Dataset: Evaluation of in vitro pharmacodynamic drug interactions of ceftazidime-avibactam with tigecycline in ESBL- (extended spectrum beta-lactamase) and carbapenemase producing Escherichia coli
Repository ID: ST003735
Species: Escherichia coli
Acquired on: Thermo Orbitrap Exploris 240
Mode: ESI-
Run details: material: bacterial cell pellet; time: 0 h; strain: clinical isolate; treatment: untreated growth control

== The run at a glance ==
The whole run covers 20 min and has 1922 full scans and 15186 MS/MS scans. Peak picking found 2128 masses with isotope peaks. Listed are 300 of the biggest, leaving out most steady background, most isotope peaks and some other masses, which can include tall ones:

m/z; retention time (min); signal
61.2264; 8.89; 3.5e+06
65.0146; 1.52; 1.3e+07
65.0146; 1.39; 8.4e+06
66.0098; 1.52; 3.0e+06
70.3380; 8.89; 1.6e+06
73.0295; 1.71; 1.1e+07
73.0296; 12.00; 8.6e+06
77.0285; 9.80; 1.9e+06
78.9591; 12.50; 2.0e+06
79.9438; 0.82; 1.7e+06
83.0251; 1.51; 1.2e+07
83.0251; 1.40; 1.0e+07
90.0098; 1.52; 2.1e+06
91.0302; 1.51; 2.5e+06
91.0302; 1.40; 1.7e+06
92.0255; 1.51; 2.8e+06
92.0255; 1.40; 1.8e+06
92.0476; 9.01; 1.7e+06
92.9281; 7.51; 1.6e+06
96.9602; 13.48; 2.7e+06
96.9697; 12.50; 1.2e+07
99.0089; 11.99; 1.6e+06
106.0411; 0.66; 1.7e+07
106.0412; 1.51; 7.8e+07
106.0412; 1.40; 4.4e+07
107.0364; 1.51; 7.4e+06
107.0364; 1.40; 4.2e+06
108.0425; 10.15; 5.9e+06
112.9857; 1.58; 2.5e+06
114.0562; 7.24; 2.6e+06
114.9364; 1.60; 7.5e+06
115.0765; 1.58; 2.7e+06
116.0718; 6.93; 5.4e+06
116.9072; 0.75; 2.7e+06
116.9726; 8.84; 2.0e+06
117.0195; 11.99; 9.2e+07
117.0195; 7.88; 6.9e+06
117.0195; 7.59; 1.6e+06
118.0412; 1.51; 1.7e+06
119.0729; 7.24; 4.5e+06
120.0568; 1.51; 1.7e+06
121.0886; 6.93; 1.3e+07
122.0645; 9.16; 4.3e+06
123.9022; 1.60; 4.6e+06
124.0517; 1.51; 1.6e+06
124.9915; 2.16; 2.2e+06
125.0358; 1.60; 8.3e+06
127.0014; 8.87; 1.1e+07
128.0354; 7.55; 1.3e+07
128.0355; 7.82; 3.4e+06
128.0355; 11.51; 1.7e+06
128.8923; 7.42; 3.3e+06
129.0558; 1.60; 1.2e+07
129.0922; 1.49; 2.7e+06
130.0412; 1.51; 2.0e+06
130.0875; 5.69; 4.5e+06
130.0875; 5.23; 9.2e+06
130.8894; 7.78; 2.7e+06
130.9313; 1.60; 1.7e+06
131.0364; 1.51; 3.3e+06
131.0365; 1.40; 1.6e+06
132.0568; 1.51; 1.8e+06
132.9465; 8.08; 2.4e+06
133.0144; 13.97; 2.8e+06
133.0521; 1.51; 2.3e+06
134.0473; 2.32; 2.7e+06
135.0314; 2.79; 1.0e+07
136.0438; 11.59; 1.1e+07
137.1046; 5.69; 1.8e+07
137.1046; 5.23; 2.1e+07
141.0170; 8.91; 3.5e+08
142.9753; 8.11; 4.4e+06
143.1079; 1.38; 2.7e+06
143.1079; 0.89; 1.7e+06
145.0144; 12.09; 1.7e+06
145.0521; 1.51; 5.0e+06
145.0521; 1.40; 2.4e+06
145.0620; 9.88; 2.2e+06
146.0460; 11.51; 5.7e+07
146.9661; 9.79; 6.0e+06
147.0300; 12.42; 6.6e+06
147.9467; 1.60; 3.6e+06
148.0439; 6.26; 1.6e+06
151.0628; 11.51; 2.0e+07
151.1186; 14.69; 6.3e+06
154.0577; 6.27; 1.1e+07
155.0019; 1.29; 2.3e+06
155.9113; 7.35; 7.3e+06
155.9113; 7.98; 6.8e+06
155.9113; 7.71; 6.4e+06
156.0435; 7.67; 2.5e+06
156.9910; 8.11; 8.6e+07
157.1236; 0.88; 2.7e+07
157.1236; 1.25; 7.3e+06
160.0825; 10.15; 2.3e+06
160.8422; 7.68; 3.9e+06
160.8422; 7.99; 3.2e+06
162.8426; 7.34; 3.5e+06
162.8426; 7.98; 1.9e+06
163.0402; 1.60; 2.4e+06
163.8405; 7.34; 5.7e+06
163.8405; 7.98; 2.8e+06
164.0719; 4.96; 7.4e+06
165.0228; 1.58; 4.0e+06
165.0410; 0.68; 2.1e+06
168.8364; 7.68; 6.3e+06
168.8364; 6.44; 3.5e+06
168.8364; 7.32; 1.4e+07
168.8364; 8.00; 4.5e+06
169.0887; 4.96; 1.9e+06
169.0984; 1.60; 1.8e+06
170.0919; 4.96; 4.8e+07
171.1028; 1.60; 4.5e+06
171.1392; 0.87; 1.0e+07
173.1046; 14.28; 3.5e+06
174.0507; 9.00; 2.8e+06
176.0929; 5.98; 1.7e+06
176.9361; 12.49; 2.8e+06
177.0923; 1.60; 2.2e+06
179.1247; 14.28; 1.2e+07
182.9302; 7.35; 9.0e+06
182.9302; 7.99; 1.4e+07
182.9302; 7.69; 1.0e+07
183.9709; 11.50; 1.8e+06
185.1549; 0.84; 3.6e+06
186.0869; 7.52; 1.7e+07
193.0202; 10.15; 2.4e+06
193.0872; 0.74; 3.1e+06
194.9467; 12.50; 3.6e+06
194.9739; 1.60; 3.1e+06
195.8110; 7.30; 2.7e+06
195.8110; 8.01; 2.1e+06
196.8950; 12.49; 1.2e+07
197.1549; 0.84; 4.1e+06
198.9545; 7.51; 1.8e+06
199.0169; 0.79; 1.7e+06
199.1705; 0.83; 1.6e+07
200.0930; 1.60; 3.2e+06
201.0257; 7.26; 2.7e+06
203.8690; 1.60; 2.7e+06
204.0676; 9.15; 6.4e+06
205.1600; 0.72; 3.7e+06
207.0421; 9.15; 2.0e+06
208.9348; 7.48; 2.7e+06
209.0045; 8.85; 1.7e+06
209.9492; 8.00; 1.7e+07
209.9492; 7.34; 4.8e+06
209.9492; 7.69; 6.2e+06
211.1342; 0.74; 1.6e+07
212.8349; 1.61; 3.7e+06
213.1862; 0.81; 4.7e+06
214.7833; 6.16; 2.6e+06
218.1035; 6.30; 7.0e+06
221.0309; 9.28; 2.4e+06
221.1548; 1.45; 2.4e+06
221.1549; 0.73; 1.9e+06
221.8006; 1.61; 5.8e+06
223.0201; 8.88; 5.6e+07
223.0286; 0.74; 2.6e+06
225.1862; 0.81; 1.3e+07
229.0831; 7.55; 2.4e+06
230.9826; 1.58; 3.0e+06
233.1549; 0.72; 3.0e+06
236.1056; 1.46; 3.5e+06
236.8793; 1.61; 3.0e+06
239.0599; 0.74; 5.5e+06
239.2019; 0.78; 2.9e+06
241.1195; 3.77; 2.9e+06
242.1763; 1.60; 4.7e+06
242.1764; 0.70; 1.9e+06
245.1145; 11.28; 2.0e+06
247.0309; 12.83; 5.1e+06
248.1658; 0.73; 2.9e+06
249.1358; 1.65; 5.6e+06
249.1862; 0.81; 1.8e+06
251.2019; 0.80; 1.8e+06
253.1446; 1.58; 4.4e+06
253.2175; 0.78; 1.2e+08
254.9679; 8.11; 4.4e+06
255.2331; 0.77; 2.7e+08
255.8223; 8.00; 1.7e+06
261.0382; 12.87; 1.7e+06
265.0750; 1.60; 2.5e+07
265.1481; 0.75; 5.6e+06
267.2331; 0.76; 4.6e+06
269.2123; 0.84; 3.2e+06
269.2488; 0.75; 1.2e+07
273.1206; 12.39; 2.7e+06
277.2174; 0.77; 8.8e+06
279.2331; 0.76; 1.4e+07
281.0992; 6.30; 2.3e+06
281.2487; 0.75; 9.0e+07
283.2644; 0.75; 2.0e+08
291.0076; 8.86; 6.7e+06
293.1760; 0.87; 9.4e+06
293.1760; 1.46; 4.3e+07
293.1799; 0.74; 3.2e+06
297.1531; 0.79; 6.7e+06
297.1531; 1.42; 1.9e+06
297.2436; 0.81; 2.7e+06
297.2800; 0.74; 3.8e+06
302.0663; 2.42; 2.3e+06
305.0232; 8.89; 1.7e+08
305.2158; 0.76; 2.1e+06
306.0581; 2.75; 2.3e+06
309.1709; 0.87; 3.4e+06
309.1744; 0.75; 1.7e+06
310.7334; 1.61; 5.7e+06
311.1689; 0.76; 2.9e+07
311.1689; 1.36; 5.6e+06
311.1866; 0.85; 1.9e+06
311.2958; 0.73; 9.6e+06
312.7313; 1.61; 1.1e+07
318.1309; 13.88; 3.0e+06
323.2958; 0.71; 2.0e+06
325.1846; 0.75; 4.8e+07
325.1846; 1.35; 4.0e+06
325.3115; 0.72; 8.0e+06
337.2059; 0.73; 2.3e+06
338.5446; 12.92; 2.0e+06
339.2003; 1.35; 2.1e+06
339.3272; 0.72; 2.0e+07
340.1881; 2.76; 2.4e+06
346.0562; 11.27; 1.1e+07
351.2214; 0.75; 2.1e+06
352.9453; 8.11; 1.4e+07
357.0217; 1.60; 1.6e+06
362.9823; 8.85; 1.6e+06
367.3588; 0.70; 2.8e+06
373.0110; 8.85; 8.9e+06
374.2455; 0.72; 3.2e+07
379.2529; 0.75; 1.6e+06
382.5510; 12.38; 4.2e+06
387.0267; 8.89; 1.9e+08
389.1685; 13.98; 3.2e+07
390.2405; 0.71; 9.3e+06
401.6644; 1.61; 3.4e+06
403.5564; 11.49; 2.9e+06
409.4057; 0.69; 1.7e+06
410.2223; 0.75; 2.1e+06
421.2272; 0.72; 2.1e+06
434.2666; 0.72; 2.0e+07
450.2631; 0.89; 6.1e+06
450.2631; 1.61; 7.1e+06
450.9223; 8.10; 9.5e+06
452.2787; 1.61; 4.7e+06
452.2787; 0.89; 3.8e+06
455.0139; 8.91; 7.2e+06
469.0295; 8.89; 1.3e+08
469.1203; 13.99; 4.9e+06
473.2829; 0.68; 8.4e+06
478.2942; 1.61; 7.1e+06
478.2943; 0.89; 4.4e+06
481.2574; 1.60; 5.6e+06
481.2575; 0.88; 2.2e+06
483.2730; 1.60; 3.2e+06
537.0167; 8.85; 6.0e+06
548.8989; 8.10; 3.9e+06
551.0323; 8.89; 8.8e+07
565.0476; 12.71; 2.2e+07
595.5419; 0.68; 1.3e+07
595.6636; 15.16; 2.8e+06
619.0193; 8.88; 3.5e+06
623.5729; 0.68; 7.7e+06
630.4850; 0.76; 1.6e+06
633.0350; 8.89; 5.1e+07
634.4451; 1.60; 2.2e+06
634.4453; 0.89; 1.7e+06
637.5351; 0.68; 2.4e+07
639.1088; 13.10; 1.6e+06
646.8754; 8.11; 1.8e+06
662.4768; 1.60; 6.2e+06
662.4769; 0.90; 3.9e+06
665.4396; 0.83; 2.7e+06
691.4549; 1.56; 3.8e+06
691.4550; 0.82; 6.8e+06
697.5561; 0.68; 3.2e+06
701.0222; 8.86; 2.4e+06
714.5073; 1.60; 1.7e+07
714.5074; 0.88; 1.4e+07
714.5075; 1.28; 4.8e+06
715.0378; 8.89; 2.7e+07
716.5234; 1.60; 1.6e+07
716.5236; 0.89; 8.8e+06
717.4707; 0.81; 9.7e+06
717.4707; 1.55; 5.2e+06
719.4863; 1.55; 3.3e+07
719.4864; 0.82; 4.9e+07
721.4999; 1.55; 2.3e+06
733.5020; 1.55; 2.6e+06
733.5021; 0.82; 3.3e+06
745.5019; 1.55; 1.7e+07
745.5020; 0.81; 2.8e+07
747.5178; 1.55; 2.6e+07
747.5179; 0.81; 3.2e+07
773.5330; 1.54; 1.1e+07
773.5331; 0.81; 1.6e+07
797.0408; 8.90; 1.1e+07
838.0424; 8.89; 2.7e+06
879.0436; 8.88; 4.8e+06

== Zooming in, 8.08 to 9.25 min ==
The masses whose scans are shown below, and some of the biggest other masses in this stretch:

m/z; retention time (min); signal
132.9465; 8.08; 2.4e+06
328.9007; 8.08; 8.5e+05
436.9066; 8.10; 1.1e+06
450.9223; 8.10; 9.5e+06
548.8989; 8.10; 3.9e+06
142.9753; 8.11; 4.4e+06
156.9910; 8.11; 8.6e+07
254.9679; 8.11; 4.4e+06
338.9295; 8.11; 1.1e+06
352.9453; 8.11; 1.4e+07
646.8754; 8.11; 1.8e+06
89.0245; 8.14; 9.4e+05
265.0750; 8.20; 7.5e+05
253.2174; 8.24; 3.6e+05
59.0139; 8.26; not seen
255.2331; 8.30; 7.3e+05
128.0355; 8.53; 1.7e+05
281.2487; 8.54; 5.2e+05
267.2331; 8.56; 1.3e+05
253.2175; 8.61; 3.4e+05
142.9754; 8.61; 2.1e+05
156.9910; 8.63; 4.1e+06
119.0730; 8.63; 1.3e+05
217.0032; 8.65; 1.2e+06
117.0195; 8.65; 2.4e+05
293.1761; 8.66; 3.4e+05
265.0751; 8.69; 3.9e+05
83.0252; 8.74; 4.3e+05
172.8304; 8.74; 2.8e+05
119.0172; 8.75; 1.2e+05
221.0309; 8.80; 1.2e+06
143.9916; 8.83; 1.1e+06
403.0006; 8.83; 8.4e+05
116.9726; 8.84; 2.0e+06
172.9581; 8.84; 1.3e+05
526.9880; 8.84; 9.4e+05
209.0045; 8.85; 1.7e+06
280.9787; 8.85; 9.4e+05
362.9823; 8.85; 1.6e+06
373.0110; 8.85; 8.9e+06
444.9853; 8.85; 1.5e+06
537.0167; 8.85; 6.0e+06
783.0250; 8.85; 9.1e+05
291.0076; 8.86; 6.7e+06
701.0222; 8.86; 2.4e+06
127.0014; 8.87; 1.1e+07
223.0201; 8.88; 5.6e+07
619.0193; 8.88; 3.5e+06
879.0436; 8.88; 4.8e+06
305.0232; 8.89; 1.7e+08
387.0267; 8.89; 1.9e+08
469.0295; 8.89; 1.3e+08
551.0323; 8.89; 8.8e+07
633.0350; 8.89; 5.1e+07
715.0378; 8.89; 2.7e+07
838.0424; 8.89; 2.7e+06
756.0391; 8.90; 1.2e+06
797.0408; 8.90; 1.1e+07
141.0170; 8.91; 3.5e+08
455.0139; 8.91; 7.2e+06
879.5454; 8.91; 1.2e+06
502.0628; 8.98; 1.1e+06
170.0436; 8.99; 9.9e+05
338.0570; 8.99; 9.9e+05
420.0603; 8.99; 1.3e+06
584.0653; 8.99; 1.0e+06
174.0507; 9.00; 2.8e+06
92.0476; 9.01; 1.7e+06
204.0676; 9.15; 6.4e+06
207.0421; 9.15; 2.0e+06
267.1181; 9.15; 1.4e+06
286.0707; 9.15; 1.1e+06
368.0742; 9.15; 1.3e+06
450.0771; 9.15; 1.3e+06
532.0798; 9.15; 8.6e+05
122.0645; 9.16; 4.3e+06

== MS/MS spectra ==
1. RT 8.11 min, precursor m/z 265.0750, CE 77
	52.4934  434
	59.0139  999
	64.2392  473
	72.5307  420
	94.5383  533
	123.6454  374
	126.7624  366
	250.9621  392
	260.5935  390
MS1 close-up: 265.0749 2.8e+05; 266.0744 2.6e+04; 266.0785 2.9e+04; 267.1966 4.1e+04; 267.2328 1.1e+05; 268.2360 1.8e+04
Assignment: Ion formula probably C10H17O6S-. This scan alone may not settle the call. Much of the strong signal is not assigned to this ion.

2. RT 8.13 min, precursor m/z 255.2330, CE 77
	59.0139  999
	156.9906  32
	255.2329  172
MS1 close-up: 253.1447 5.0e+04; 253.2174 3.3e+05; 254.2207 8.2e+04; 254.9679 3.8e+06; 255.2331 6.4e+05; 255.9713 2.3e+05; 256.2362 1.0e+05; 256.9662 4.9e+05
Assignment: Likely formula C16H32O2 ([M-H]-, ion C16H31O2-). Class: Fatty Acyls.
Peak formulas, by exact mass:
59.0139 = C2H3O2-
255.2329 = precursor

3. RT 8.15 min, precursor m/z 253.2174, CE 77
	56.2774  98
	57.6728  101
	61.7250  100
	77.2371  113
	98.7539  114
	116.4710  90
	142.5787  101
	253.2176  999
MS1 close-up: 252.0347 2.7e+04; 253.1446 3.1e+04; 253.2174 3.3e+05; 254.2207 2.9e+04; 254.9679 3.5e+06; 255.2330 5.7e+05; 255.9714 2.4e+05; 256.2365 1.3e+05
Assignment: Ion formula probably C16H29O2-. This scan alone may not settle the call.

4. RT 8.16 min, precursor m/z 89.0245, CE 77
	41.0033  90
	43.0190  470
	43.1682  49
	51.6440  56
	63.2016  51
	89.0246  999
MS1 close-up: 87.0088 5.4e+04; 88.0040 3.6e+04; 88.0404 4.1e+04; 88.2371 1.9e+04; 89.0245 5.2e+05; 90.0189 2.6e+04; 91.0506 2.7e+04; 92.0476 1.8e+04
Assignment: Ion formula C3H5O3-; adduct and structure open.
Peak formulas, by exact mass:
41.0033 = C2HO-
43.0190 = C2H3O-
89.0246 = precursor

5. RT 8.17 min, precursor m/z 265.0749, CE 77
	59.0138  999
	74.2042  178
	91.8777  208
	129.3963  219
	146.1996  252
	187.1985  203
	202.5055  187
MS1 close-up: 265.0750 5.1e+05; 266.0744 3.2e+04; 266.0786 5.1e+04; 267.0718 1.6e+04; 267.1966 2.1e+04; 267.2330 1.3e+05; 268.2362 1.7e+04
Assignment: Ion formula probably C10H17O6S-. This scan alone may not settle the call. Much of the strong signal is not assigned to this ion.

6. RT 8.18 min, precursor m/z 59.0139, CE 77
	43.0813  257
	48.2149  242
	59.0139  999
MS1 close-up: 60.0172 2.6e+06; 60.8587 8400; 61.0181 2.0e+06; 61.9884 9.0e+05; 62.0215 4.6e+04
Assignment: Ion formula C2H3O2-; adduct and structure open. This scan alone may not settle the call.

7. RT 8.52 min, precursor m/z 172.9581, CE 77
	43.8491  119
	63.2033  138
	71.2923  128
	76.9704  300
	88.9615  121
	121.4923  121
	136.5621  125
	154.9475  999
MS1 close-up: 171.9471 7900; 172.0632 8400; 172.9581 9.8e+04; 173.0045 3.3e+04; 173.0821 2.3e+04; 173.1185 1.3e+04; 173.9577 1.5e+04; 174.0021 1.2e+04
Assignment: Ion formula probably C2H5O5S2-. This scan alone may not settle the call.
Peak formulas, by exact mass:
76.9704 = CHO2S-
154.9475 = C2H3O4S2-

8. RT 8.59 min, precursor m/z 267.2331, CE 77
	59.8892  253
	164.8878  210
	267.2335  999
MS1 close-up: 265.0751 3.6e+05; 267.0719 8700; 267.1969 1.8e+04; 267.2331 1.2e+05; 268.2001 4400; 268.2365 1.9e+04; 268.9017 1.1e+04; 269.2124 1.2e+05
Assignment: Ion formula probably C17H31O2-. This scan alone may not settle the call.

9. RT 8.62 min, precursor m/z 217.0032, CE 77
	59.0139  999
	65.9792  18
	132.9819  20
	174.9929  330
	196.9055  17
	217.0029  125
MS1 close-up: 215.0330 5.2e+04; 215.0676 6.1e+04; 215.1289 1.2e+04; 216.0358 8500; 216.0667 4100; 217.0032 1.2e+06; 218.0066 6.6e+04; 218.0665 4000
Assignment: Neutral losses: C2H2O to 174.9929. Tentative formulas, best first: C4H11O6P2-, score 0.13.

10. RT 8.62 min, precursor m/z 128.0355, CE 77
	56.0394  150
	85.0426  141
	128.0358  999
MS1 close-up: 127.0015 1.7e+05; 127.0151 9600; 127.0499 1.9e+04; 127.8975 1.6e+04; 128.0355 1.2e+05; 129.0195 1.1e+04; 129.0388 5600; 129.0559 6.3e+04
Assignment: Ion formula probably C5H6NO3-. This scan alone may not settle the call.

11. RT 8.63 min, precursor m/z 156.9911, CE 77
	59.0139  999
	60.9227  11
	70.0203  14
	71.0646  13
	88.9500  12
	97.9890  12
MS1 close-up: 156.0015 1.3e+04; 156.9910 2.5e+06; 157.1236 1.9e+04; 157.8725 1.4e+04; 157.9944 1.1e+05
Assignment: Neutral losses: H3PO4 to 59.0139.

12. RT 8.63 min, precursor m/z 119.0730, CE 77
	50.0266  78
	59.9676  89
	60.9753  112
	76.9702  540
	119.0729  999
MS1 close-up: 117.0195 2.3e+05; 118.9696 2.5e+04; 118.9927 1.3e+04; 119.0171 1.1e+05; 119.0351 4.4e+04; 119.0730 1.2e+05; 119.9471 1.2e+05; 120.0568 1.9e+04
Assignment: Likely inorganic or metal-containing ion. The spectrum may be mixed.

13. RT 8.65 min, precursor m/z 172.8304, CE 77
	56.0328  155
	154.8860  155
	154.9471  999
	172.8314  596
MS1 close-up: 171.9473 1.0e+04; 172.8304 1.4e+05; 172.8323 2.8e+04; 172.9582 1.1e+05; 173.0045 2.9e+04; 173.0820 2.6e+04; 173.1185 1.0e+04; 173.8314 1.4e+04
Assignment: Likely inorganic or metal-containing ion. This scan alone may not settle the call. The spectrum may be mixed.

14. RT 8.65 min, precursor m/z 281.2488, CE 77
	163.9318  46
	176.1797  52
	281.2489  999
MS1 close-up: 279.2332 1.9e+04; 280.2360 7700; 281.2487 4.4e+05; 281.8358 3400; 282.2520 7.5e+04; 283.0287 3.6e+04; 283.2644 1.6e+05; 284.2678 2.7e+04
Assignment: Ion formula C18H33O2-; adduct and structure open. This scan alone may not settle the call.

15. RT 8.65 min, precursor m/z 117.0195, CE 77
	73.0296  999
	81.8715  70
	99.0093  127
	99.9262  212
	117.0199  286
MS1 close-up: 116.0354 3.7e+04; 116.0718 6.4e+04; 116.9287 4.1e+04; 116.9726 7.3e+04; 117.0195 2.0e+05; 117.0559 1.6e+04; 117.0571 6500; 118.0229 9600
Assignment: Likely formula C4H6O4 ([M-H]-, ion C4H5O4-).
Chance of each structure for C4H6O4 [M-H]-:
37% Succinic acid, O=C(O)CCC(=O)O
63% not listed
Peak formulas, by exact mass:
73.0296 = C3H5O2-
99.0093 = C4H3O3-
117.0199 = precursor

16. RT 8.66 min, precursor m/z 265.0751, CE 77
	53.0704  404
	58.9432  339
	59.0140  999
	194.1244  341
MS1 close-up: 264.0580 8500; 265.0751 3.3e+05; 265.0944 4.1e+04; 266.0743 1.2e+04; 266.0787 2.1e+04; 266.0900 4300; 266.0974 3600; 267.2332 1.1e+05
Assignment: Ion formula probably C10H17O6S-. This scan alone may not settle the call. Much of the strong signal is not assigned to this ion.

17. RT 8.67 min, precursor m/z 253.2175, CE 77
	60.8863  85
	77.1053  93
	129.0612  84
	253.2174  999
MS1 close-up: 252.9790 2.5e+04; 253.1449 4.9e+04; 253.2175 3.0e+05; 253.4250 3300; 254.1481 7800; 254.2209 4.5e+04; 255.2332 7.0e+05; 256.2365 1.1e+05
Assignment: Ion formula probably C16H29O2-.

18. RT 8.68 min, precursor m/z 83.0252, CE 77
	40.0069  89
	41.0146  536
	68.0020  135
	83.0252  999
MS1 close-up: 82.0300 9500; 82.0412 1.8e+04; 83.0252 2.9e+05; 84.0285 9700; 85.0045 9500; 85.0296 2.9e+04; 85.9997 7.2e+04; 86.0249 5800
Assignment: Likely formula C3H4N2O ([M-H]-, ion C3H3N2O-).
Chance of each structure for C3H4N2O [M-H]-:
43% N-cyanoacetamide, CC(=O)NC#N
57% not listed
Peak formulas, by exact mass:
68.0020 = C2N2O-•
83.0252 = precursor

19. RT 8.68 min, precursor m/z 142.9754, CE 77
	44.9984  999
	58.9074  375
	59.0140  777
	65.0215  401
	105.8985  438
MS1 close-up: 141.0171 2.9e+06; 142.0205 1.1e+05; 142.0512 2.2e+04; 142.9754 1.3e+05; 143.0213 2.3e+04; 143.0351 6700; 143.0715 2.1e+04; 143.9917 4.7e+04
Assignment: Reads as salt cluster ion (C3H4O4K-). This scan alone may not settle the call.

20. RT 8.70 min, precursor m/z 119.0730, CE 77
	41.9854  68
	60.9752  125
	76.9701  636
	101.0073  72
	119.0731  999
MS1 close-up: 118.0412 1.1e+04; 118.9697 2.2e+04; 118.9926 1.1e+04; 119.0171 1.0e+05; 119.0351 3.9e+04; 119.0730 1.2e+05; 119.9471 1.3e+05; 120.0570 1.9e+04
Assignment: Likely inorganic or metal-containing ion. The spectrum may be mixed.

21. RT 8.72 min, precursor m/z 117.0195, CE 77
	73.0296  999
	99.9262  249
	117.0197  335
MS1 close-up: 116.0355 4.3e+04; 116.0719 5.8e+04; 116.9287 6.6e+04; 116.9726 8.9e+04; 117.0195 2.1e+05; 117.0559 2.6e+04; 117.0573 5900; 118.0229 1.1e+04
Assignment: Likely formula C4H6O4 ([M-H]-, ion C4H5O4-).
Chance of each structure for C4H6O4 [M-H]-:
37% Succinic acid, O=C(O)CCC(=O)O
63% not listed
Peak formulas, by exact mass:
73.0296 = C3H5O2-
117.0197 = precursor

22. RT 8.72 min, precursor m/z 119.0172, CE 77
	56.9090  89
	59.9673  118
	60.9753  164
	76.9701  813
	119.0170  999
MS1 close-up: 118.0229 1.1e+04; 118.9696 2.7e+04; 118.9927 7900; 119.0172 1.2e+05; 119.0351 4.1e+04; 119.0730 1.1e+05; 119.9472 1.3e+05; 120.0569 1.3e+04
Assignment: Ion formula probably C4H7O2S-. Class: Sulfonyls. The spectrum may be mixed.
Peak formulas, by exact mass:
60.9753 = CHOS-
76.9701 = CHO2S-
119.0170 = precursor

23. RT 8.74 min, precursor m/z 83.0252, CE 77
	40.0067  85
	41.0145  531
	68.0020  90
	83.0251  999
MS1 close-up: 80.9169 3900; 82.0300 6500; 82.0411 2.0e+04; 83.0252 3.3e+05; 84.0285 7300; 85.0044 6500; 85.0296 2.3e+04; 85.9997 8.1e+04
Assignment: Likely formula C3H4N2O ([M-H]-, ion C3H3N2O-).
Chance of each structure for C3H4N2O [M-H]-:
43% N-cyanoacetamide, CC(=O)NC#N
57% not listed
Peak formulas, by exact mass:
68.0020 = C2N2O-•
83.0251 = precursor

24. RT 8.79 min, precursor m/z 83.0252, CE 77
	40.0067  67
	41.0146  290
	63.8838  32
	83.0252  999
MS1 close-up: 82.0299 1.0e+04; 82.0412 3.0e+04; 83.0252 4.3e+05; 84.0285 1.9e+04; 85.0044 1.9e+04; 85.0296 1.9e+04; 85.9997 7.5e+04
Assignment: Ion formula C3H3N2O-; adduct and structure open.
Chance of each structure for C3H4N2O [M-H]-:
18% 1,3-Dihydroimidazol-2-one, O=c1[nH]cc[nH]1
4% Cyanoacetamide, N#CCC(N)=O
78% not listed

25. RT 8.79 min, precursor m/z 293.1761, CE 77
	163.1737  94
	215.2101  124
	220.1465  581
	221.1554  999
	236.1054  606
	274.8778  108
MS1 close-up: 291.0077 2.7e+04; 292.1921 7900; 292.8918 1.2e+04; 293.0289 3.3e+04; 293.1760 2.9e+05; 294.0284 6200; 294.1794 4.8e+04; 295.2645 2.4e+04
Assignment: Formula only (level 4): ion C17H25O4-; adduct uncertain.
Peak formulas, by exact mass:
220.1465 = C14H20O2-•
221.1554 = C14H21O2-
236.1054 = C13H16O4-•

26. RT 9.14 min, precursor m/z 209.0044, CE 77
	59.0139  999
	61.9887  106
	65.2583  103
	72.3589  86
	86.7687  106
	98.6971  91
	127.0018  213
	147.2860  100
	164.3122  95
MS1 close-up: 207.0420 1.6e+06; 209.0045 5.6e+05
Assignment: Reads as salt cluster ion (C5H7O6Na2-).

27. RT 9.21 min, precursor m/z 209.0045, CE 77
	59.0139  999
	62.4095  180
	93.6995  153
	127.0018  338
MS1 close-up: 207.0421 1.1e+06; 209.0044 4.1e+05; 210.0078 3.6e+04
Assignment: Reads as salt cluster ion (C5H7O6Na2-).

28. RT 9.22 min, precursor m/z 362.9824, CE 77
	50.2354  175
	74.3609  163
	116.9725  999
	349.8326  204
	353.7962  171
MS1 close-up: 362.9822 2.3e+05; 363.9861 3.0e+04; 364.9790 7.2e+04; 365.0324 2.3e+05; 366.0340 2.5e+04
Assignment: Reads as salt cluster ion (C8H12O8ClNa4-). This scan alone may not settle the call.

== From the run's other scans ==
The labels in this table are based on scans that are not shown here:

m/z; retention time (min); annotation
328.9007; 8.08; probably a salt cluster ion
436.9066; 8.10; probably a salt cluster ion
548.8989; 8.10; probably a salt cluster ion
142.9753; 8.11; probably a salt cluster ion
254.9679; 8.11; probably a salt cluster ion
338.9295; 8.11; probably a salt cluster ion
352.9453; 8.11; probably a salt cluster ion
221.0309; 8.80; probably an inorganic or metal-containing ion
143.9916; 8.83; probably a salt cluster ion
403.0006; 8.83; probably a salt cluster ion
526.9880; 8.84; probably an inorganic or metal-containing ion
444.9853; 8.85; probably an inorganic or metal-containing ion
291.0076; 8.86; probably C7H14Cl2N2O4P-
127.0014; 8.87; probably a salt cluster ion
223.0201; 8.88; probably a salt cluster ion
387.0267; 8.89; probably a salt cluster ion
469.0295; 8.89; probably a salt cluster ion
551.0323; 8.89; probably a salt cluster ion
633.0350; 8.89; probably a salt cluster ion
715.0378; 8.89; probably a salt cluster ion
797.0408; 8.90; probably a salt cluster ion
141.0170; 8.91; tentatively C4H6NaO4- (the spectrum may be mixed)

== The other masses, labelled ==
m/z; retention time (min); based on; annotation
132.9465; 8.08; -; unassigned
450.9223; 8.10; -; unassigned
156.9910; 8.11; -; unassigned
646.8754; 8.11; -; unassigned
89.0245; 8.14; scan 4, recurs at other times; C3H5O3- (perhaps background, or a peak's tail)
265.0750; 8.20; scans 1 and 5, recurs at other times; tentatively C10H17O6S- (the spectrum may be mixed) (perhaps background, or a peak's tail)
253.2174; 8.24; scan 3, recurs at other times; tentatively C16H29O2- (perhaps background, or a peak's tail)
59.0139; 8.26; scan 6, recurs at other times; probably C2H3O2- (not in the survey scan, so doubtful) (perhaps background, or a peak's tail)
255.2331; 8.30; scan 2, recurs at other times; probably C16H32O2 [M-H]- (perhaps background, or a peak's tail)
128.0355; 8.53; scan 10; tentatively C5H6NO3-
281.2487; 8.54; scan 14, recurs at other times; probably C18H33O2- (perhaps background, or a peak's tail)
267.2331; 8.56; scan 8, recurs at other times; tentatively C17H31O2- (perhaps background, or a peak's tail)
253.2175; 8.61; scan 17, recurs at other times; tentatively C16H29O2- (perhaps background, or a peak's tail)
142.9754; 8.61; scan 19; probably a salt cluster ion
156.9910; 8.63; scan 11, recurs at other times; unassigned (perhaps background, or a peak's tail)
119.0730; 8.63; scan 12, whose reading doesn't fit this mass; unassigned
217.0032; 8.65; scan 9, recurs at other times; unassigned (perhaps background, or a peak's tail)
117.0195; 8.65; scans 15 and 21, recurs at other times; probably C4H6O4 [M-H]- (perhaps background, or a peak's tail)
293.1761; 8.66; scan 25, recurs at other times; C17H25O4- (perhaps background, or a peak's tail)
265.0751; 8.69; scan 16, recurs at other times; tentatively C10H17O6S- (the spectrum may be mixed) (perhaps background, or a peak's tail)
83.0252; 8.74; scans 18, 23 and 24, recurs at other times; probably C3H4N2O [M-H]- (perhaps background, or a peak's tail)
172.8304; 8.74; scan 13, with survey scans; probably an isotope peak of 170.8335
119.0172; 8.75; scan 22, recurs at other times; tentatively C4H7O2S- (the spectrum may be mixed) (perhaps background, or a peak's tail)
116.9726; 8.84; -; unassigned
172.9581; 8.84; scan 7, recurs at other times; tentatively C2H5O5S2- (perhaps background, or a peak's tail)
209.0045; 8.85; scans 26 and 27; probably a salt cluster ion
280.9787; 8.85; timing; probably [M+Cl]- of the molecule that gives 291.0076 (C6H13Cl2N2O2P)
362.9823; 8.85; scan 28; probably a salt cluster ion
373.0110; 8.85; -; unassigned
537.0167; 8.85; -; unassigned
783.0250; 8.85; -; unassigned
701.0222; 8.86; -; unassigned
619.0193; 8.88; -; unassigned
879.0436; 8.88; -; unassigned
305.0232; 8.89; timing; probably [M+CH3COO]- of the molecule that gives 291.0076 (C6H13Cl2N2O2P)
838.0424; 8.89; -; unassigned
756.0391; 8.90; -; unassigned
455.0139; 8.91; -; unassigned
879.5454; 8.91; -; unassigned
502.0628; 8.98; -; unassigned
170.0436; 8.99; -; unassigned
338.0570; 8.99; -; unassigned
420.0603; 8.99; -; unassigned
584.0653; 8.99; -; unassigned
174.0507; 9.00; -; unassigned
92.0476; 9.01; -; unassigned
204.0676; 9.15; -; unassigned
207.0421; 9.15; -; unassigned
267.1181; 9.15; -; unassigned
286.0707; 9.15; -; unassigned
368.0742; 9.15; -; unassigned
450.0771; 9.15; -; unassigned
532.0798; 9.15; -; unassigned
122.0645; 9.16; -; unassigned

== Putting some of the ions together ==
- At 8.86 min, 3 masses probably come from one molecule, C6H13Cl2N2O2P: 291.0076 [M+HCOO]-, 305.0232 [M+CH3COO]- and 280.9787 [M+Cl]-.